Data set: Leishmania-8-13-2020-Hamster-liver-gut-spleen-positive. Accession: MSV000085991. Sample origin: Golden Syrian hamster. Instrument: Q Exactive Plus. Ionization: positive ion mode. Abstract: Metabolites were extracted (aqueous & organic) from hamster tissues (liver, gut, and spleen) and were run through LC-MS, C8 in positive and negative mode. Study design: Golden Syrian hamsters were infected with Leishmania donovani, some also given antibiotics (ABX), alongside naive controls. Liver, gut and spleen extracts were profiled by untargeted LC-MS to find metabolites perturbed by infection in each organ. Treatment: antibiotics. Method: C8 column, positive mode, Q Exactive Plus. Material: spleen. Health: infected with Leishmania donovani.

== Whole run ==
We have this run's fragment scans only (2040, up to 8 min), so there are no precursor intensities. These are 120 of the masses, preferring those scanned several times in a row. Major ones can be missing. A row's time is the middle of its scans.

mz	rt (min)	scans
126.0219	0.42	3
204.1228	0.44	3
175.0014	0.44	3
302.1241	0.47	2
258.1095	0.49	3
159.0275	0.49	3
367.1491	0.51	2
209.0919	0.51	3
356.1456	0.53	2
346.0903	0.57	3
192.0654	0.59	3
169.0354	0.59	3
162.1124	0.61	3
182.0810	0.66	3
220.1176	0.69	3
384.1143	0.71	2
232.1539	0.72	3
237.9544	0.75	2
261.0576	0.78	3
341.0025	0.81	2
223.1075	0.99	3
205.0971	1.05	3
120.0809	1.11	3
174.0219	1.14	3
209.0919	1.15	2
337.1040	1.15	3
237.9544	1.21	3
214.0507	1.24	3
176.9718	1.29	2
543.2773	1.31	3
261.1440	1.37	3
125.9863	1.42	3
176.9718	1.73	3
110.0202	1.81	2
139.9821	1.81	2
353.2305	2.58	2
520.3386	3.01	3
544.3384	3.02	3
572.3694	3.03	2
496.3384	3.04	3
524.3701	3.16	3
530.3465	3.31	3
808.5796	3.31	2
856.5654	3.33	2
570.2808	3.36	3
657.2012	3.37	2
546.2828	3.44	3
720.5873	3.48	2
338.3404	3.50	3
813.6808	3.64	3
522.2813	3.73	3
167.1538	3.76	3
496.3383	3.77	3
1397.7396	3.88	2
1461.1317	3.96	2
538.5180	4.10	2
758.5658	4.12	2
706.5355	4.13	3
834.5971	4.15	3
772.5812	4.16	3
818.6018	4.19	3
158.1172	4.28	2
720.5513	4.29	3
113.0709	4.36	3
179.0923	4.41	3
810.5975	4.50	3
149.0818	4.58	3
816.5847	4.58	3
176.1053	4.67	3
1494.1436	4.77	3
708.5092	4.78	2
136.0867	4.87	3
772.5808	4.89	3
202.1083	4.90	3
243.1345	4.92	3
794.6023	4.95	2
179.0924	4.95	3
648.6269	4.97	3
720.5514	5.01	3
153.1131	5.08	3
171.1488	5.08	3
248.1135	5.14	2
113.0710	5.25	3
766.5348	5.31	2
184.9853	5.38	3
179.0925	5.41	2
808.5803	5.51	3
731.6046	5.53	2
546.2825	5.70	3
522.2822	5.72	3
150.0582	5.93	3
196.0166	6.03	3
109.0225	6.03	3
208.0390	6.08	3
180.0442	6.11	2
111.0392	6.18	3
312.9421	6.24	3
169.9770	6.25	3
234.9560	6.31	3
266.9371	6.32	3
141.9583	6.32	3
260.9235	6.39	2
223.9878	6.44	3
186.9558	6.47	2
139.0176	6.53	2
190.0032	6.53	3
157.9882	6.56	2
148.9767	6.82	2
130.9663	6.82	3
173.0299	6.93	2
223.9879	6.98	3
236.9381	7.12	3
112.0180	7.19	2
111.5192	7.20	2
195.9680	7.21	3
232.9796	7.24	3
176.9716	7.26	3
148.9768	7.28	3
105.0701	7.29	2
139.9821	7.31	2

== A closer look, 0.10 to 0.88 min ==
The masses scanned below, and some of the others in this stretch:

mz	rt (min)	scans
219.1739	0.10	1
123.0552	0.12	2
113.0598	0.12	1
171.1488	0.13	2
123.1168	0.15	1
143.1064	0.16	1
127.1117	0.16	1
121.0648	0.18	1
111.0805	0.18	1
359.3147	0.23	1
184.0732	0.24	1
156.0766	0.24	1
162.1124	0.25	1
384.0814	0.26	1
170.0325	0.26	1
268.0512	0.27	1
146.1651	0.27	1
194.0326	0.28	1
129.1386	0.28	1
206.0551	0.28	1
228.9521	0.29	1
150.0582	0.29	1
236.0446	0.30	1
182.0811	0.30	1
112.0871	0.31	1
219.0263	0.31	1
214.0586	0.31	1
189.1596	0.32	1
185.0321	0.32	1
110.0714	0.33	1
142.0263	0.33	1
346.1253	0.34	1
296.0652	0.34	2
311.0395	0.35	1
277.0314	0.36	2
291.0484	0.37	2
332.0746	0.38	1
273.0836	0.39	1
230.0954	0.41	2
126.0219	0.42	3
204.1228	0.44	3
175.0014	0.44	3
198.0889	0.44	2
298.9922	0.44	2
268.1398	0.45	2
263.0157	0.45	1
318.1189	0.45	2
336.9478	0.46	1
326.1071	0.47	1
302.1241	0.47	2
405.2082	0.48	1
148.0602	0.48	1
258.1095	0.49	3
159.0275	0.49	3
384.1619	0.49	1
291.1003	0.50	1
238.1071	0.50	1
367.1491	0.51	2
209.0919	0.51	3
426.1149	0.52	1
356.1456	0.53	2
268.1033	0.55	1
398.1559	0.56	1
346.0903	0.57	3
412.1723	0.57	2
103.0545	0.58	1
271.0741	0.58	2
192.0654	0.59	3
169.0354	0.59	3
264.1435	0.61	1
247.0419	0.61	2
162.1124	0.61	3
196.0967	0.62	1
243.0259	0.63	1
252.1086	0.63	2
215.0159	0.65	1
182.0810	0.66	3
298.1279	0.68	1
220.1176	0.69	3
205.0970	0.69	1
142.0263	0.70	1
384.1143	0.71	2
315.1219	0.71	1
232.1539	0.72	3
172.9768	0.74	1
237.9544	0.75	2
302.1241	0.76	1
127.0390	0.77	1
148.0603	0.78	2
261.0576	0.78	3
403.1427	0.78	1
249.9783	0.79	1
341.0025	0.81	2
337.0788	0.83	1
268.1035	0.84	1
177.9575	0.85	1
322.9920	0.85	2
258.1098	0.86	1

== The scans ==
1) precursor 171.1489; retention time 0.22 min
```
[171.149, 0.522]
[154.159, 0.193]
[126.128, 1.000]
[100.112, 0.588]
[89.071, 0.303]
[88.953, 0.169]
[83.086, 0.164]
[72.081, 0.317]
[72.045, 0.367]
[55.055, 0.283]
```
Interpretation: Likely formula C9H18N2O ([M+H]+, ion C9H19N2O+).
Assigned peaks:
  55.055 C4H7+
  72.045 C3H6NO+ loss of C6H13N
  72.081 C4H10N+ loss of C5H9NO
  83.086 C6H11+ loss of C3H8N2O
  89.071 C3H9N2O+ loss of C6H10
  100.112 C6H14N+ loss of C3H5NO
  126.128 C8H16N+ loss of CH3NO
  171.149 precursor

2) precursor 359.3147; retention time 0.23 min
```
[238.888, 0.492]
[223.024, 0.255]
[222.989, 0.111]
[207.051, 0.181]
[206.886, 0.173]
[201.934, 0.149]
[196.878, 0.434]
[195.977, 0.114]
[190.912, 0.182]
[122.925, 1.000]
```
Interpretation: Ion formula probably C21H43O4+. A better scan would help confirm this. Some main peaks are unassigned, so the spectrum may be mixed.

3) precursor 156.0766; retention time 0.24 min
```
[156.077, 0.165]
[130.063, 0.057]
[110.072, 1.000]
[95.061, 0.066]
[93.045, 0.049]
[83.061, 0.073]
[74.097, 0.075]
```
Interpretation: [M+H]+, C6H9N3O2, NC(Cc1cnc[nH]1)C(=O)O, histidine [level 2]. Belongs to Organic acids and derivatives / Carboxylic acids and derivatives.
Assigned peaks:
  83.061 C4H7N2+ from *Cc1cnc[nH]1
  93.045 C5H5N2+ loss of CH5NO2
  95.061 C5H7N2+ loss of CH3NO2
  110.072 C5H8N3+ histidine immonium
  156.077 precursor

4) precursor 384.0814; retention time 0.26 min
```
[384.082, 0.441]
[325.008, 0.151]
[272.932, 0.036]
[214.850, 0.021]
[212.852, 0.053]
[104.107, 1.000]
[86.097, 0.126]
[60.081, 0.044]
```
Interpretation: Fragments with one fitting formula: 104.107 C5H14NO+, 86.097 C5H12N+. Commonly read as 104.107 (choline), though other structures fit. Formula candidates: C14H20NNaO8P+, score 0.11; C21H19ClNO2S+, score 0.10. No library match.

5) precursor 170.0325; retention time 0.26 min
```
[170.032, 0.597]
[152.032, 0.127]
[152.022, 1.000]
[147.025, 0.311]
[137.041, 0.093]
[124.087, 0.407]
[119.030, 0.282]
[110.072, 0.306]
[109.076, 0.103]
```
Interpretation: Precursor loses H2O to 152.022. No formula scored well. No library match.

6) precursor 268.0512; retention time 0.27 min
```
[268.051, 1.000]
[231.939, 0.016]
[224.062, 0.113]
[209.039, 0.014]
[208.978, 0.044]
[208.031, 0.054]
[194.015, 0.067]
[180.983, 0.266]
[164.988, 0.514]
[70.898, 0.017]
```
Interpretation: [M+K]+ of C9H15N3O2S, probably Ergothioneine, C[N+](C)(C)C(Cc1cnc([S-])[nH]1)C(=O)O. Class: Carboxylic acids and derivatives. Another ion of the same compound would help confirm this.
Assigned peaks:
  164.988 C5H6KN2S+
  180.983 C5H6KN2OS+ loss of C4H9NO
  194.015 C6H9KN3S+ loss of C3H6O2
  208.031 C7H11KN3S+ loss of C2H4O2
  208.978 C6H6KN2O2S+ from *C(Cc1cnc([S-])[nH]1)C(=O)O
  224.062 C8H15KN3S+ loss of CO2
  268.051 precursor

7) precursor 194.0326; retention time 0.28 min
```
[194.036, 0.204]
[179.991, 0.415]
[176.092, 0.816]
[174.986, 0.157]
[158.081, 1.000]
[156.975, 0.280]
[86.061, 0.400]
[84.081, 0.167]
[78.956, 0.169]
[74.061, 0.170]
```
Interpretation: Appears at about the same time as scan 3, and together they fit one molecule, C6H9N3O2, as [M+H]+ there and [M+K]+ here. The ion is then C6H9KN3O2+.

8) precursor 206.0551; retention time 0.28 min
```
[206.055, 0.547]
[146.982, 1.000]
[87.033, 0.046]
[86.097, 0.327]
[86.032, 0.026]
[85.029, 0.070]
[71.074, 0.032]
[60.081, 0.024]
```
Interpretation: [M+Na]+ of C5H14NO4P, probably Phosphocholine, C[N+](C)(C)CCOP(=O)([O-])O. Class: Organic phosphoric acids and derivatives.
Assigned peaks:
  86.097 C5H12N+
  146.982 C2H5NaO4P+ loss of C3H9N
  206.055 precursor
Ranked candidates for C5H14NO4P [M+Na]+:
  0.90 Phosphocholine, C[N+](C)(C)CCOP(=O)([O-])O
  0.10 something else

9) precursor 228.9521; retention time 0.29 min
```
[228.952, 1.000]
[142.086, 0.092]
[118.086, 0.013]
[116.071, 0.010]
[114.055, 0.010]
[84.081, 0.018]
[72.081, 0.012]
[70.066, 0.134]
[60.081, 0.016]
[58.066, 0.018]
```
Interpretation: No formula scored well. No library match.

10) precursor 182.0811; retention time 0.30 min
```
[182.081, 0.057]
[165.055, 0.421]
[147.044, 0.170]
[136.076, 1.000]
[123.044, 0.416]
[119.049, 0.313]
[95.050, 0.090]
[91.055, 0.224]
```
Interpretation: The ion is C9H12NO3+. Class: Carboxylic acids and derivatives.
Assigned peaks:
  91.055 C7H7+ loss of C2H5NO3
  95.050 C6H7O+ loss of C3H5NO2
  119.049 C8H7O+ loss of CH5NO2
  123.044 C7H7O2+ loss of C2H5NO
  136.076 C8H10NO+ loss of CH2O2
  147.044 C9H7O2+ loss of H2O + NH3
  165.055 C9H9O3+ loss of NH3
  182.081 precursor

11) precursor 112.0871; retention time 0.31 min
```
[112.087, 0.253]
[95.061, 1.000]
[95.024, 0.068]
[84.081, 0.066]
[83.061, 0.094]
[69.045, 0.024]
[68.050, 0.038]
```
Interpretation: The ion is C5H10N3+. Class: Organonitrogen compounds.
Assigned peaks:
  83.061 C4H7N2+ loss of CH3N
  95.061 C5H7N2+ loss of NH3
  112.087 precursor

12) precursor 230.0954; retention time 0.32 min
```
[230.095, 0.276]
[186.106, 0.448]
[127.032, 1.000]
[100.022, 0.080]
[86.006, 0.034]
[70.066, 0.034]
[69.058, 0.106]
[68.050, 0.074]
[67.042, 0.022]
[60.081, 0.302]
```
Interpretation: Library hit: Ergothioneine; C9H15N3O2S; [M+H]+; [N+](C)(C)(C)C(Cc1c[nH]c(=S)[nH]1)C(=O)[O-]. (Organic acids and derivatives / Carboxylic acids and derivatives).
Assigned peaks:
  60.081 C3H10N+ protonated trimethylamine
  68.050 C4H6N+
  86.006 C3H4NS+
  100.022 C4H6NS+
  127.032 C5H7N2S+
  186.106 C8H16N3S+ loss of CO2
  230.095 precursor

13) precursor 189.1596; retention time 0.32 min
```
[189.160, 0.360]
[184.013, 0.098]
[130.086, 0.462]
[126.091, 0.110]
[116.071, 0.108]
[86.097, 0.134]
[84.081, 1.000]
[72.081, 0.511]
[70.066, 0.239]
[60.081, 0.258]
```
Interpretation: The ion is C9H21N2O2+. Class: Carboxylic acids and derivatives.
Assigned peaks:
  60.081 C3H10N+
  70.066 C4H8N+
  72.081 C4H10N+
  84.081 C5H10N+
  86.097 C5H12N+
  116.071 C5H10NO2+ loss of C4H11N
  126.091 C7H12NO+
  130.086 C6H12NO2+ loss of C3H9N
  189.160 precursor

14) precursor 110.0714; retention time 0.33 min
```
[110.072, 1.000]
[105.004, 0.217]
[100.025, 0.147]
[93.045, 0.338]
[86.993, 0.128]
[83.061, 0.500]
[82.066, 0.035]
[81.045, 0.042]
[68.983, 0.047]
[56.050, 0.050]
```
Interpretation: Likely formula C5H7N3 ([M+H]+, ion C5H8N3+).
Assigned peaks:
  56.050 C3H6N+ loss of C2H2N2
  81.045 C4H5N2+ loss of CH3N
  83.061 C4H7N2+ loss of HCN
  93.045 C5H5N2+ loss of NH3
  110.072 precursor

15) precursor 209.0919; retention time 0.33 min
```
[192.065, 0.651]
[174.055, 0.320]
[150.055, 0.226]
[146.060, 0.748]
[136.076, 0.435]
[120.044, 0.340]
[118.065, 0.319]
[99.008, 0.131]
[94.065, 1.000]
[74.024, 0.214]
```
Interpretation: [M+H]+, C10H12N2O3, Nc1ccccc1C(=O)CC(N)C(=O)O, Kynurenine [level 2]. Compound class: Organooxygen compounds.
Assigned peaks:
  74.024 C2H4NO2+
  94.065 C6H8N+ from *c1ccccc1N
  99.008 C4H3O3+
  118.065 C8H8N+ loss of C2H5NO3
  120.044 C7H6NO+ from *C(=O)c1ccccc1N
  136.076 C8H10NO+ from *CC(=O)c1ccccc1N
  146.060 C9H8NO+ loss of CH5NO2
  150.055 C8H8NO2+ loss of C2H5NO
  174.055 C10H8NO2+ loss of H2O + NH3
  192.065 C10H10NO3+ loss of NH3

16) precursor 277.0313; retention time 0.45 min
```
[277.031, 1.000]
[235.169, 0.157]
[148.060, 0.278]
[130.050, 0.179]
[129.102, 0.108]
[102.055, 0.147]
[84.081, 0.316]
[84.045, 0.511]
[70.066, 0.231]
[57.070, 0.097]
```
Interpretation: Reads as inorganic or metal-containing ion. A better scan would help confirm this.

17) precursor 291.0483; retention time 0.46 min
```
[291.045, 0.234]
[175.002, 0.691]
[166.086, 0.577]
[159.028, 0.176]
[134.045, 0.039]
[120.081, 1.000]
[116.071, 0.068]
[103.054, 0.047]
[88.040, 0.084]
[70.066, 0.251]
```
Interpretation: [M+K]+ of C10H12N4O4; best candidate, uncertain: Deoxyinosine, O=c1[nH]cnc2c1ncn2C1CC(O)C(CO)O1. Another ion of the same compound would help confirm this.
Assigned peaks:
  70.066 C4H8N+
  88.040 C3H6NO2+
  103.054 C8H7+
  116.071 C5H10NO2+
  120.081 C8H10N+
  166.086 C9H12NO2+
  175.002 C5H4KN4O+

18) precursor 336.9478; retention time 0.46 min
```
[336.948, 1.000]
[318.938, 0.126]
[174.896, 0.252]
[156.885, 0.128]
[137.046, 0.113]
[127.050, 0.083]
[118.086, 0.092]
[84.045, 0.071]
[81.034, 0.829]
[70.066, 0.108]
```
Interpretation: Precursor loses C6H10O5 to 174.896, C6H12O6 to 156.885. Fragments with one fitting formula: 127.050 C5H7N2O2+, 118.086 C5H12NO2+, 84.045 C4H6NO+, 81.034 C5H5O+, 70.066 C4H8N+. No formula scored well. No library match.

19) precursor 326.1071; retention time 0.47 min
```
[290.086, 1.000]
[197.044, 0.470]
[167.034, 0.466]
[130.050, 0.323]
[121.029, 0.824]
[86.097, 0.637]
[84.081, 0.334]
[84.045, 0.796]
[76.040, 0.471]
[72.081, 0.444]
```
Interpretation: [M+H]+ of C11H19NO10; best candidate, uncertain: N-Glycolylneuraminic acid, O=C(CO)NC1C(O)CC(O)(C(=O)O)OC1C(O)C(O)CO. Class: Organooxygen compounds.
Assigned peaks:
  72.081 C4H10N+
  76.040 C2H6NO2+
  84.045 C4H6NO+
  84.081 C5H10N+
  86.097 C5H12N+
  121.029 C7H5O2+
  130.050 C5H8NO3+
  167.034 C8H7O4+
  197.044 C9H9O5+
  290.086 C11H16NO8+ loss of 2 H2O
Ranked candidates for C11H19NO10 [M+H]+:
  0.57 N-Glycolylneuraminic acid, O=C(CO)NC1C(O)CC(O)(C(=O)O)OC1C(O)C(O)CO
  0.07 O=C(CO)NC1(O)C(O)CC(C(=O)O)OC1C(O)C(O)CO
  0.05 NC1C(O)CC(OC(=O)CO)(C(=O)O)OC1C(O)C(O)CO
  0.05 O=C(CO)NC(C(O)CC(=O)C(=O)O)C(O)C(O)C(O)CO
  0.05 O=C(CO)NC1C(O)CC(O)(C(=O)O)OC(C(O)CO)C1O
  0.21 something else

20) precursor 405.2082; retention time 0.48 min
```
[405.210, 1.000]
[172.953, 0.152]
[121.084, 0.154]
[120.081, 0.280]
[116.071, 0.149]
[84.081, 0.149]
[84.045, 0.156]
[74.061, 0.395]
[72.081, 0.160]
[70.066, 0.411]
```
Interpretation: Fragments with one fitting formula: 120.081 C8H10N+, 116.071 C5H10NO2+, 84.081 C5H10N+, 84.045 C4H6NO+, 74.061 C3H8NO+, 72.081 C4H10N+, 70.066 C4H8N+. Commonly read as 120.081 (phenylalanine immonium), 84.081 (lysine or pipecolate immonium), 84.045 (glutamate or glutamine fragment), though other structures fit. No formula scored well. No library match.

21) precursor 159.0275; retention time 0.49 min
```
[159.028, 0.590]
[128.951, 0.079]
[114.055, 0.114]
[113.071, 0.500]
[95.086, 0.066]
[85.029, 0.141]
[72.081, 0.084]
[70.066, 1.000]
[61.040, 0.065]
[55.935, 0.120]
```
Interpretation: Reads as inorganic or metal-containing ion. A better scan would help confirm this.

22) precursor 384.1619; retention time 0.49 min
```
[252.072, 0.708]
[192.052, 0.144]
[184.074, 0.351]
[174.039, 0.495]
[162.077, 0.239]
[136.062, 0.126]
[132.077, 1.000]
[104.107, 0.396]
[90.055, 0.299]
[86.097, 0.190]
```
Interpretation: Fragments with one fitting formula: 104.107 C5H14NO+, 90.055 C3H8NO2+, 86.097 C5H12N+. Commonly read as 104.107 (choline), though other structures fit. No formula scored well. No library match.

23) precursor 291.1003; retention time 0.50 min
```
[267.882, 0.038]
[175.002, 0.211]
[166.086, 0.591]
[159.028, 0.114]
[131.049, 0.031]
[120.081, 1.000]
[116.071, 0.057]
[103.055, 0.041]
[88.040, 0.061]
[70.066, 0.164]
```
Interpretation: Fragments with one fitting formula: 120.081 C8H10N+, 116.071 C5H10NO2+, 88.040 C3H6NO2+, 70.066 C4H8N+. Commonly read as 120.081 (phenylalanine immonium), 70.066 (proline immonium), though other structures fit. Formula candidates: C11H19N2O5S+, score 0.13. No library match.

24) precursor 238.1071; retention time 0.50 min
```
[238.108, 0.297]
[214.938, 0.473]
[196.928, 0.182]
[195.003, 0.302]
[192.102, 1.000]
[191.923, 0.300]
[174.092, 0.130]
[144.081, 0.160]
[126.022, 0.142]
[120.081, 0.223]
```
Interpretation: Likely formula C12H15NO4 ([M+H]+, ion C12H16NO4+).
Assigned peaks:
  120.081 C8H10N+
  144.081 C10H10N+ loss of C2H6O4
  174.092 C11H12NO+ loss of CH2O2 + H2O
  192.102 C11H14NO2+ loss of CH2O2
  238.108 precursor

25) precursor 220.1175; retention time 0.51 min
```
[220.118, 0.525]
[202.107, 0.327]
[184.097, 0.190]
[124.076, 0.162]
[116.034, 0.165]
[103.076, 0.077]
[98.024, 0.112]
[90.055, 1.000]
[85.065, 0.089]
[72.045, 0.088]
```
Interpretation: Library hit: pantothenic acid; C9H17NO5; [M+H]+; CC(C)(CO)C(O)C(=O)NCCC(=O)O. Belongs to Organic oxygen compounds / Organooxygen compounds.
Assigned peaks:
  72.045 C3H6NO+
  85.065 C5H9O+
  90.055 C3H8NO2+
  98.024 C4H4NO2+
  103.076 C5H11O2+ from *C(O)C(C)(C)CO
  116.034 C4H6NO3+ from *C(=O)NCCC(=O)O
  124.076 C7H10NO+
  184.097 C9H14NO3+ loss of 2 H2O
  202.107 C9H16NO4+ loss of H2O
  220.118 precursor

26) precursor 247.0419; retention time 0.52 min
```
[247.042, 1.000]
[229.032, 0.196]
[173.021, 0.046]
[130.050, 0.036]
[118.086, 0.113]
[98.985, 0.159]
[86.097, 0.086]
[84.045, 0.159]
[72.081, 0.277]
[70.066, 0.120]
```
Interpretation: Precursor loses H2O to 229.032. No formula scored well. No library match.

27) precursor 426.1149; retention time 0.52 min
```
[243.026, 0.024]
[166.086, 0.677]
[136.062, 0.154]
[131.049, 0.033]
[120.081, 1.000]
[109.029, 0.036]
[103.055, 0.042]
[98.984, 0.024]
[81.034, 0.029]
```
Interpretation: Fragments with one fitting formula: 120.081 C8H10N+. Commonly read as 120.081 (phenylalanine immonium), though other structures fit. Formula candidates: C15H25NO11P+, score 0.40; C20H21NNaO8+, score 0.38. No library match.

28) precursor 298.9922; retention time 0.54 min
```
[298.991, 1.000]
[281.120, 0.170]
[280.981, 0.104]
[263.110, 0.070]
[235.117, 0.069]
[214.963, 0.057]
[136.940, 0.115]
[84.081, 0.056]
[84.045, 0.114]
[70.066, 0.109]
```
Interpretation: Precursor loses C6H10O5 to 136.940. Fragments with one fitting formula: 84.081 C5H10N+, 84.045 C4H6NO+, 70.066 C4H8N+. Commonly read as 84.081 (lysine or pipecolate immonium), 84.045 (glutamate or glutamine fragment), 70.066 (proline immonium), though other structures fit. No formula scored well. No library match.

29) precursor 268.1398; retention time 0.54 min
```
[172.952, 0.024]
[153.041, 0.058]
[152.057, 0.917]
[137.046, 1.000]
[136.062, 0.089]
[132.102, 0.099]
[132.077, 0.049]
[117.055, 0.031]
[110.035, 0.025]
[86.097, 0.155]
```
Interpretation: Likely formula C11H17N5O3 ([M+H]+, ion C11H18N5O3+). Class: Carboxylic acids and derivatives. A better scan would help confirm this.
Assigned peaks:
  86.097 C5H12N+
  132.077 C4H10N3O2+
  132.102 C6H14NO2+
  136.062 C5H6N5+
  137.046 C5H5N4O+
  152.057 C5H6N5O+
  153.041 C5H5N4O2+

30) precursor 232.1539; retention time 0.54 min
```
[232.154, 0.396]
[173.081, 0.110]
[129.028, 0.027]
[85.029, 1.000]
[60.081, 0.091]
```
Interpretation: Fragments are those of a acylcarnitine. Mass fits CAR 4:0, C11H21NO4, as [M+H]+.
Assigned peaks:
  60.081 C3H10N+
  85.029 C4H5O2+
  173.081 C8H13O4+ loss of C3H9N
  232.154 precursor

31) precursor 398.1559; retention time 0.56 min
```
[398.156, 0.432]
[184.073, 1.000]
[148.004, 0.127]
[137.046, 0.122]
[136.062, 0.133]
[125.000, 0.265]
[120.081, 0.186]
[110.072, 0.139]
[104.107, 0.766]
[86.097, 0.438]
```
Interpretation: Fragments with one fitting formula: 120.081 C8H10N+, 104.107 C5H14NO+, 86.097 C5H12N+. Commonly read as 120.081 (phenylalanine immonium), 104.107 (choline), though other structures fit. No formula scored well. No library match.

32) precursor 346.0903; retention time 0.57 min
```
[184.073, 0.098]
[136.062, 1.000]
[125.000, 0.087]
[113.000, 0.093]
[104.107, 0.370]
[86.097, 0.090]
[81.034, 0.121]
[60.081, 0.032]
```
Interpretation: [M+H]+ of C11H16N5O6P; best candidate, uncertain: COP(=O)(O)OC1CC(n2cnc3c(N)ncnc32)OC1CO.
Assigned peaks:
  81.034 C5H5O+
  86.097 C5H12N+
  104.107 C5H14NO+
  113.000 CH6O4P+
  125.000 C2H6O4P+
  136.062 C5H6N5+
Ranked candidates for C11H16N5O6P [M+H]+:
  0.68 COP(=O)(O)OC1CC(n2cnc3c(N)ncnc32)OC1CO
  0.32 something else

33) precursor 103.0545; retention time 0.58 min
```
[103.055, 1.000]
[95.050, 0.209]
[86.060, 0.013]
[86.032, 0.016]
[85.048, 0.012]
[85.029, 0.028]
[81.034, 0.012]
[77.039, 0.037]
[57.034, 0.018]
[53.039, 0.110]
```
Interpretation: The ion is C8H7+. A better scan would help confirm this.

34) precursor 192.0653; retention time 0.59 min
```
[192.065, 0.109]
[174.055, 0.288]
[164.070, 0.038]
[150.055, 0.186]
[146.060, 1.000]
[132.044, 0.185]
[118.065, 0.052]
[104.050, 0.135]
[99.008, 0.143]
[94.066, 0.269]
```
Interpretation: This mass peaks at the same time as that of scan 15, and the two masses fit one molecule, C10H12N2O3, as [M+H]+ there and [M+H-NH3]+ here. That would make the ion C10H10NO3+.
Assigned peaks:
  94.066 C6H8N+ loss of C4H2O3
  99.008 C4H3O3+ loss of C6H7N
  104.050 C7H6N+ loss of C3H4O3
  118.065 C8H8N+ loss of C2H2O3
  132.044 C8H6NO+ loss of C2H4O2
  146.060 C9H8NO+ loss of CH2O2
  150.055 C8H8NO2+ loss of C2H2O
  174.055 C10H8NO2+ loss of H2O
  192.065 precursor

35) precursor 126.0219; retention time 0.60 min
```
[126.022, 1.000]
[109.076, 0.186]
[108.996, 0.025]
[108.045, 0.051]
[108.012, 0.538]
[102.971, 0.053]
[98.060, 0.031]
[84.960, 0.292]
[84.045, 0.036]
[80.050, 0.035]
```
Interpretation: [M+H]+ of C2H7NO3S: Taurine, NCCS(=O)(=O)O. Class: Organic sulfonic acids and derivatives.
Assigned peaks:
  108.012 C2H6NO2S+ loss of H2O
  108.996 C2H5O3S+ loss of NH3
  126.022 precursor
Ranked candidates for C2H7NO3S [M+H]+:
  0.97 Taurine, NCCS(=O)(=O)O
  0.03 something else

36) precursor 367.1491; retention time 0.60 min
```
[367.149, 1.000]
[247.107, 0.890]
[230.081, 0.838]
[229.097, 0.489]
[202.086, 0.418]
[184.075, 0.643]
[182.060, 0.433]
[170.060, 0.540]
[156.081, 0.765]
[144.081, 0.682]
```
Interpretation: Formula C17H22N2O7 ([M+H]+), rings plus double bonds: 8. No structure assigned.
Assigned peaks:
  144.081 C10H10N+
  156.081 C11H10N+
  170.060 C11H8NO+
  182.060 C12H8NO+
  184.075 C12H10NO+
  202.086 C12H12NO2+
  229.097 C13H13N2O2+
  230.081 C13H12NO3+
  247.107 C13H15N2O3+
  367.149 precursor

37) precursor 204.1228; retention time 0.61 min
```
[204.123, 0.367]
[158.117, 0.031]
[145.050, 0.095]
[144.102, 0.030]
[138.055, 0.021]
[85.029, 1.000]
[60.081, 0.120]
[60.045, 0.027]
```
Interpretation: The ion is C9H18NO4+. Class: Carboxylic acids and derivatives.
Assigned peaks:
  60.081 C3H10N+
  85.029 C4H5O2+
  145.050 C6H9O4+ loss of C3H9N
  204.123 precursor

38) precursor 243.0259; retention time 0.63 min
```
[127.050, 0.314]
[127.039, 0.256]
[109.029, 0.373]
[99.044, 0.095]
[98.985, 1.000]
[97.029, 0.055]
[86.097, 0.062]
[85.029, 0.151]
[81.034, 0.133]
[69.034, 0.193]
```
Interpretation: The ion is C6H12O8P+. Class: Organooxygen compounds.
Assigned peaks:
  69.034 C4H5O+
  81.034 C5H5O+
  85.029 C4H5O2+
  97.029 C5H5O2+
  98.985 H4O4P+
  99.044 C5H7O2+
  109.029 C6H5O2+
  127.039 C6H7O3+

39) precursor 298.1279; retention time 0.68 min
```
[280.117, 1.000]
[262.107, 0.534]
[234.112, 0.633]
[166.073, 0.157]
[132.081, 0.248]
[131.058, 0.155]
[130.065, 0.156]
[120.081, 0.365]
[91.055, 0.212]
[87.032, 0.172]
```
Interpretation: Likely formula C14H19NO6 ([M+H]+, ion C14H20NO6+). Class: Carboxylic acids and derivatives.
Assigned peaks:
  91.055 C7H7+
  120.081 C8H10N+
  130.065 C9H8N+
  132.081 C9H10N+
  234.112 C13H16NO3+ loss of CH2O2 + H2O
  262.107 C14H16NO4+ loss of 2 H2O
  280.117 C14H18NO5+ loss of H2O
Ranked candidates for C14H19NO6 [M+H]+:
  0.24 O=C(O)C(Cc1ccccc1)NCC1(O)OCC(O)C1O
  0.19 O=C(O)C(Cc1ccccc1)NCC(=O)C(O)C(O)CO
  0.57 something else

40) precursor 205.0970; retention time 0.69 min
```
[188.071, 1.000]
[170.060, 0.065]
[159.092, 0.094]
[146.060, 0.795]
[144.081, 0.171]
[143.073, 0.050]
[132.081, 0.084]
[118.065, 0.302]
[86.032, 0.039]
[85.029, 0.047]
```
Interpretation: Neutral formula C11H12N2O2 ([M+H]+); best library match Tryptophan, SMILES NC(Cc1c[nH]c2ccccc12)C(=O)O. The isomer O=C(O)CNCc1c[nH]c2ccccc12 fits about as well. Class: Organoheterocyclic compounds / Indoles and derivatives.
Assigned peaks:
  118.065 C8H8N+ loss of C3H5NO2
  132.081 C9H10N+ loss of C2H3NO2
  144.081 C10H10N+ loss of CH3NO2
  146.060 C9H8NO+ loss of C2H5NO
  159.092 C10H11N2+ loss of CH2O2
  170.060 C11H8NO+ loss of H2O + NH3
  188.071 C11H10NO2+ loss of NH3

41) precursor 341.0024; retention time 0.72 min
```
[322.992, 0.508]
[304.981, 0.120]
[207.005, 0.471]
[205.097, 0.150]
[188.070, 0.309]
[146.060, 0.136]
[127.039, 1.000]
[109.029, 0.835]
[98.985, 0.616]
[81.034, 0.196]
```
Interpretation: C6H14O12P2, seen as [M+H]+. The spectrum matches Fosfructose, O=P(O)(O)OCC1OC(O)(COP(=O)(O)O)C(O)C1O (MSI level 2). No standard was run, so an isomer is possible. Class: Organic oxygen compounds > Organooxygen compounds.
Assigned peaks:
  81.034 C5H5O+
  98.985 H4O4P+
  109.029 C6H5O2+
  127.039 C6H7O3+
  304.981 C6H11O10P2+ loss of 2 H2O
  322.992 C6H13O11P2+ loss of H2O

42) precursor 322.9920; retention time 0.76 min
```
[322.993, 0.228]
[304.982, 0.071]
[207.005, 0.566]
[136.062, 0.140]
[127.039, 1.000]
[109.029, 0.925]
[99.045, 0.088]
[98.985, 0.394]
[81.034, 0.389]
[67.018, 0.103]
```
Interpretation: Appears at about the same time as scan 41, and the two masses fit one molecule, C6H14O12P2, as [M+H]+ there and [M+H-H2O]+ here. That would make the ion C6H13O11P2+.
Assigned peaks:
  67.018 C4H3O+
  81.034 C5H5O+
  98.985 H4O4P+
  99.045 C5H7O2+
  109.029 C6H5O2+
  127.039 C6H7O3+
  304.982 C6H11O10P2+ loss of H2O
  322.993 precursor

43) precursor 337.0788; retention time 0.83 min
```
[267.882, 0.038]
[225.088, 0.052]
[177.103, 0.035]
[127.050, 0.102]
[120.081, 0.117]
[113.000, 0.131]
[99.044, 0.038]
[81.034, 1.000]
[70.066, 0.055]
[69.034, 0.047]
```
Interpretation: Likely formula C11H17N2O8P ([M+H]+, ion C11H18N2O8P+).
Assigned peaks:
  69.034 C4H5O+
  70.066 C4H8N+
  81.034 C5H5O+
  113.000 CH6O4P+
  120.081 C8H10N+
  127.050 C5H7N2O2+
  225.088 C10H13N2O4+
Ranked candidates for C11H17N2O8P [M+H]+:
  0.45 COP(=O)(O)OC1CC(n2cc(C)c(=O)[nH]c2=O)OC1CO
  0.03 Cc1cn(C2CC(OCP(=O)(O)O)C(CO)O2)c(=O)[nH]c1=O
  0.52 something else

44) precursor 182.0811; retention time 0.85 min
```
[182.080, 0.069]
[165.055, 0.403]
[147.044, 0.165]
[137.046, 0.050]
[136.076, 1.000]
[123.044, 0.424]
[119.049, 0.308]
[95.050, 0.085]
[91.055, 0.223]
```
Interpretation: The ion is C9H12NO3+. Class: Carboxylic acids and derivatives.
Assigned peaks:
  91.055 C7H7+ loss of C2H5NO3
  95.050 C6H7O+ loss of C3H5NO2
  119.049 C8H7O+ loss of CH5NO2
  123.044 C7H7O2+ loss of C2H5NO
  136.076 C8H10NO+ loss of CH2O2
  147.044 C9H7O2+ loss of H2O + NH3
  165.055 C9H9O3+ loss of NH3
  182.080 precursor

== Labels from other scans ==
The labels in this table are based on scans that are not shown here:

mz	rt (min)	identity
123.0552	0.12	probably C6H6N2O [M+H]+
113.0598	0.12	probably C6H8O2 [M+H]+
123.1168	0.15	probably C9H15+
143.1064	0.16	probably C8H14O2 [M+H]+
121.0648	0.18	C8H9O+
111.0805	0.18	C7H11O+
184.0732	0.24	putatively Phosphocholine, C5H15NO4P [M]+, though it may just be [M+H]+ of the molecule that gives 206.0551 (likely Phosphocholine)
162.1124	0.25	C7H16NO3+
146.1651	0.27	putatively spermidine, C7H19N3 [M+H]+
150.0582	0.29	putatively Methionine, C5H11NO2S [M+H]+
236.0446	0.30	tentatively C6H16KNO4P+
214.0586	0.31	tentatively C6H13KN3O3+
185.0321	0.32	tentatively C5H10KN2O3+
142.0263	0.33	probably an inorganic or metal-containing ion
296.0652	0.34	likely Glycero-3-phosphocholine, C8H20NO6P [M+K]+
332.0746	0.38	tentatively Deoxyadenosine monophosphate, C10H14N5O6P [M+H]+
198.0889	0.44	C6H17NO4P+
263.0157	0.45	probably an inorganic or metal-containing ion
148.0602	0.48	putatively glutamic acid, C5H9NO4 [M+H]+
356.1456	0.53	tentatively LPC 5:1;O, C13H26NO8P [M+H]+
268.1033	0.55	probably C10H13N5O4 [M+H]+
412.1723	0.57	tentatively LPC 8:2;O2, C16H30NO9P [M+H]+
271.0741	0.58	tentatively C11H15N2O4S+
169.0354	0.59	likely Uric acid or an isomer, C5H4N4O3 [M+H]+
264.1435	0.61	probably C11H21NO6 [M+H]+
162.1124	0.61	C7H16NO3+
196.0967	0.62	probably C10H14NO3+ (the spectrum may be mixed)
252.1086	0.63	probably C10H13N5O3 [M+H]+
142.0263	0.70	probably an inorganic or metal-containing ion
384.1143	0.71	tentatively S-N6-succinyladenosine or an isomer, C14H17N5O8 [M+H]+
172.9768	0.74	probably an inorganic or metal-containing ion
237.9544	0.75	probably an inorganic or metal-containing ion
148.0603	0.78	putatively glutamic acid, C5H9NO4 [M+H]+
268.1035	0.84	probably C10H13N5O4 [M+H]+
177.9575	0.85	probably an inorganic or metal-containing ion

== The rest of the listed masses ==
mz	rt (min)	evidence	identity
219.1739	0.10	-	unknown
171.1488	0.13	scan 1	probably C9H18N2O [M+H]+
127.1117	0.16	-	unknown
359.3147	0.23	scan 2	tentatively C21H43O4+ (the spectrum may be mixed)
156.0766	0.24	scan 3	putatively histidine, C6H9N3O2 [M+H]+
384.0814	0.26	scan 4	unknown
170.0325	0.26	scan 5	unknown
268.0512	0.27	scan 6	likely Ergothioneine, C9H15N3O2S [M+K]+
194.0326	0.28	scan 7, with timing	probably [M+K]+ of the molecule that gives 156.0766 (putatively histidine)
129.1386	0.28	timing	probably [M+H-NH3]+ of the molecule that gives 146.1651 (putatively spermidine)
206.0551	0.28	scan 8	likely Phosphocholine, C5H14NO4P [M+Na]+
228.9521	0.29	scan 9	unknown
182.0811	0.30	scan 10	C9H12NO3+
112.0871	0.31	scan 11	C5H10N3+
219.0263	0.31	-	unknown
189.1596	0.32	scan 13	C9H21N2O2+
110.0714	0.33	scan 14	probably C5H7N3 [M+H]+
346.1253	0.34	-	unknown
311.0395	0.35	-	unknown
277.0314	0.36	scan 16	probably an inorganic or metal-containing ion
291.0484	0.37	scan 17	tentatively Deoxyinosine, C10H12N4O4 [M+K]+
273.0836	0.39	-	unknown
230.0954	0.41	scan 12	putatively Ergothioneine, C9H15N3O2S [M+H]+
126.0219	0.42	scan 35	Taurine, C2H7NO3S [M+H]+
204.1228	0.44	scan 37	C9H18NO4+
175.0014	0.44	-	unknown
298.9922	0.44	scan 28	unknown
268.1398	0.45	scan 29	probably C11H17N5O3 [M+H]+
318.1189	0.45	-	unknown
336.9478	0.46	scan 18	unknown
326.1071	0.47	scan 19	tentatively N-Glycolylneuraminic acid, C11H19NO10 [M+H]+
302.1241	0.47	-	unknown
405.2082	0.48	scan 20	unknown
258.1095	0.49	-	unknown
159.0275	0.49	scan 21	probably an inorganic or metal-containing ion
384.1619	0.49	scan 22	unknown
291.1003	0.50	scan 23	unknown
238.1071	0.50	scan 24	probably C12H15NO4 [M+H]+
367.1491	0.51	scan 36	probably C17H22N2O7 [M+H]+
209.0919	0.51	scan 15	putatively Kynurenine, C10H12N2O3 [M+H]+
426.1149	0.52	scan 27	unknown
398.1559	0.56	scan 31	unknown
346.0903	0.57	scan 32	tentatively COP(=O)(O)OC1CC(n2cnc3c(N)ncnc32)OC1CO, C11H16N5O6P [M+H]+
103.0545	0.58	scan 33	probably C8H7+
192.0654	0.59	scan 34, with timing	probably [M+H-NH3]+ of the molecule that gives 209.0919 (putatively Kynurenine)
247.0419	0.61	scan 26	unknown
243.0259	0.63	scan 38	C6H12O8P+
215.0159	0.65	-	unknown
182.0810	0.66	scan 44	C9H12NO3+
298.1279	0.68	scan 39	probably C14H19NO6 [M+H]+
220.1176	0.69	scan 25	putatively pantothenic acid, C9H17NO5 [M+H]+
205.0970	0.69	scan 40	putatively Tryptophan or an isomer, C11H12N2O2 [M+H]+
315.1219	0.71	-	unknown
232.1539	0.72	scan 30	CAR 4:0, C11H21NO4 [M+H]+
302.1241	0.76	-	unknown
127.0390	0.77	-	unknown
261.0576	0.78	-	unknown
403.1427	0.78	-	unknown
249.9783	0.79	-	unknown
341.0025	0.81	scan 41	putatively Fosfructose or an isomer, C6H14O12P2 [M+H]+
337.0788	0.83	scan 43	probably C11H17N2O8P [M+H]+
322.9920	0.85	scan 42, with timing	probably [M+H-H2O]+ of the molecule that gives 341.0025 (putatively Fosfructose or an isomer)
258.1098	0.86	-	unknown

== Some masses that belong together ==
- At 0.24 min, 2 masses probably come from one molecule, putatively histidine (C6H9N3O2): 156.0766 [M+H]+ and 194.0326 [M+K]+.
- At 0.27 min, 2 masses probably come from one molecule, putatively spermidine (C7H19N3): 146.1651 [M+H]+ and 129.1386 [M+H-NH3]+.
- At 0.51 min, 2 masses probably come from one molecule, putatively Kynurenine (C10H12N2O3): 209.0919 [M+H]+ and 192.0654 [M+H-NH3]+.
- At 0.81 min, 2 masses probably come from one molecule, putatively Fosfructose or an isomer (C6H14O12P2): 341.0025 [M+H]+ and 322.9920 [M+H-H2O]+.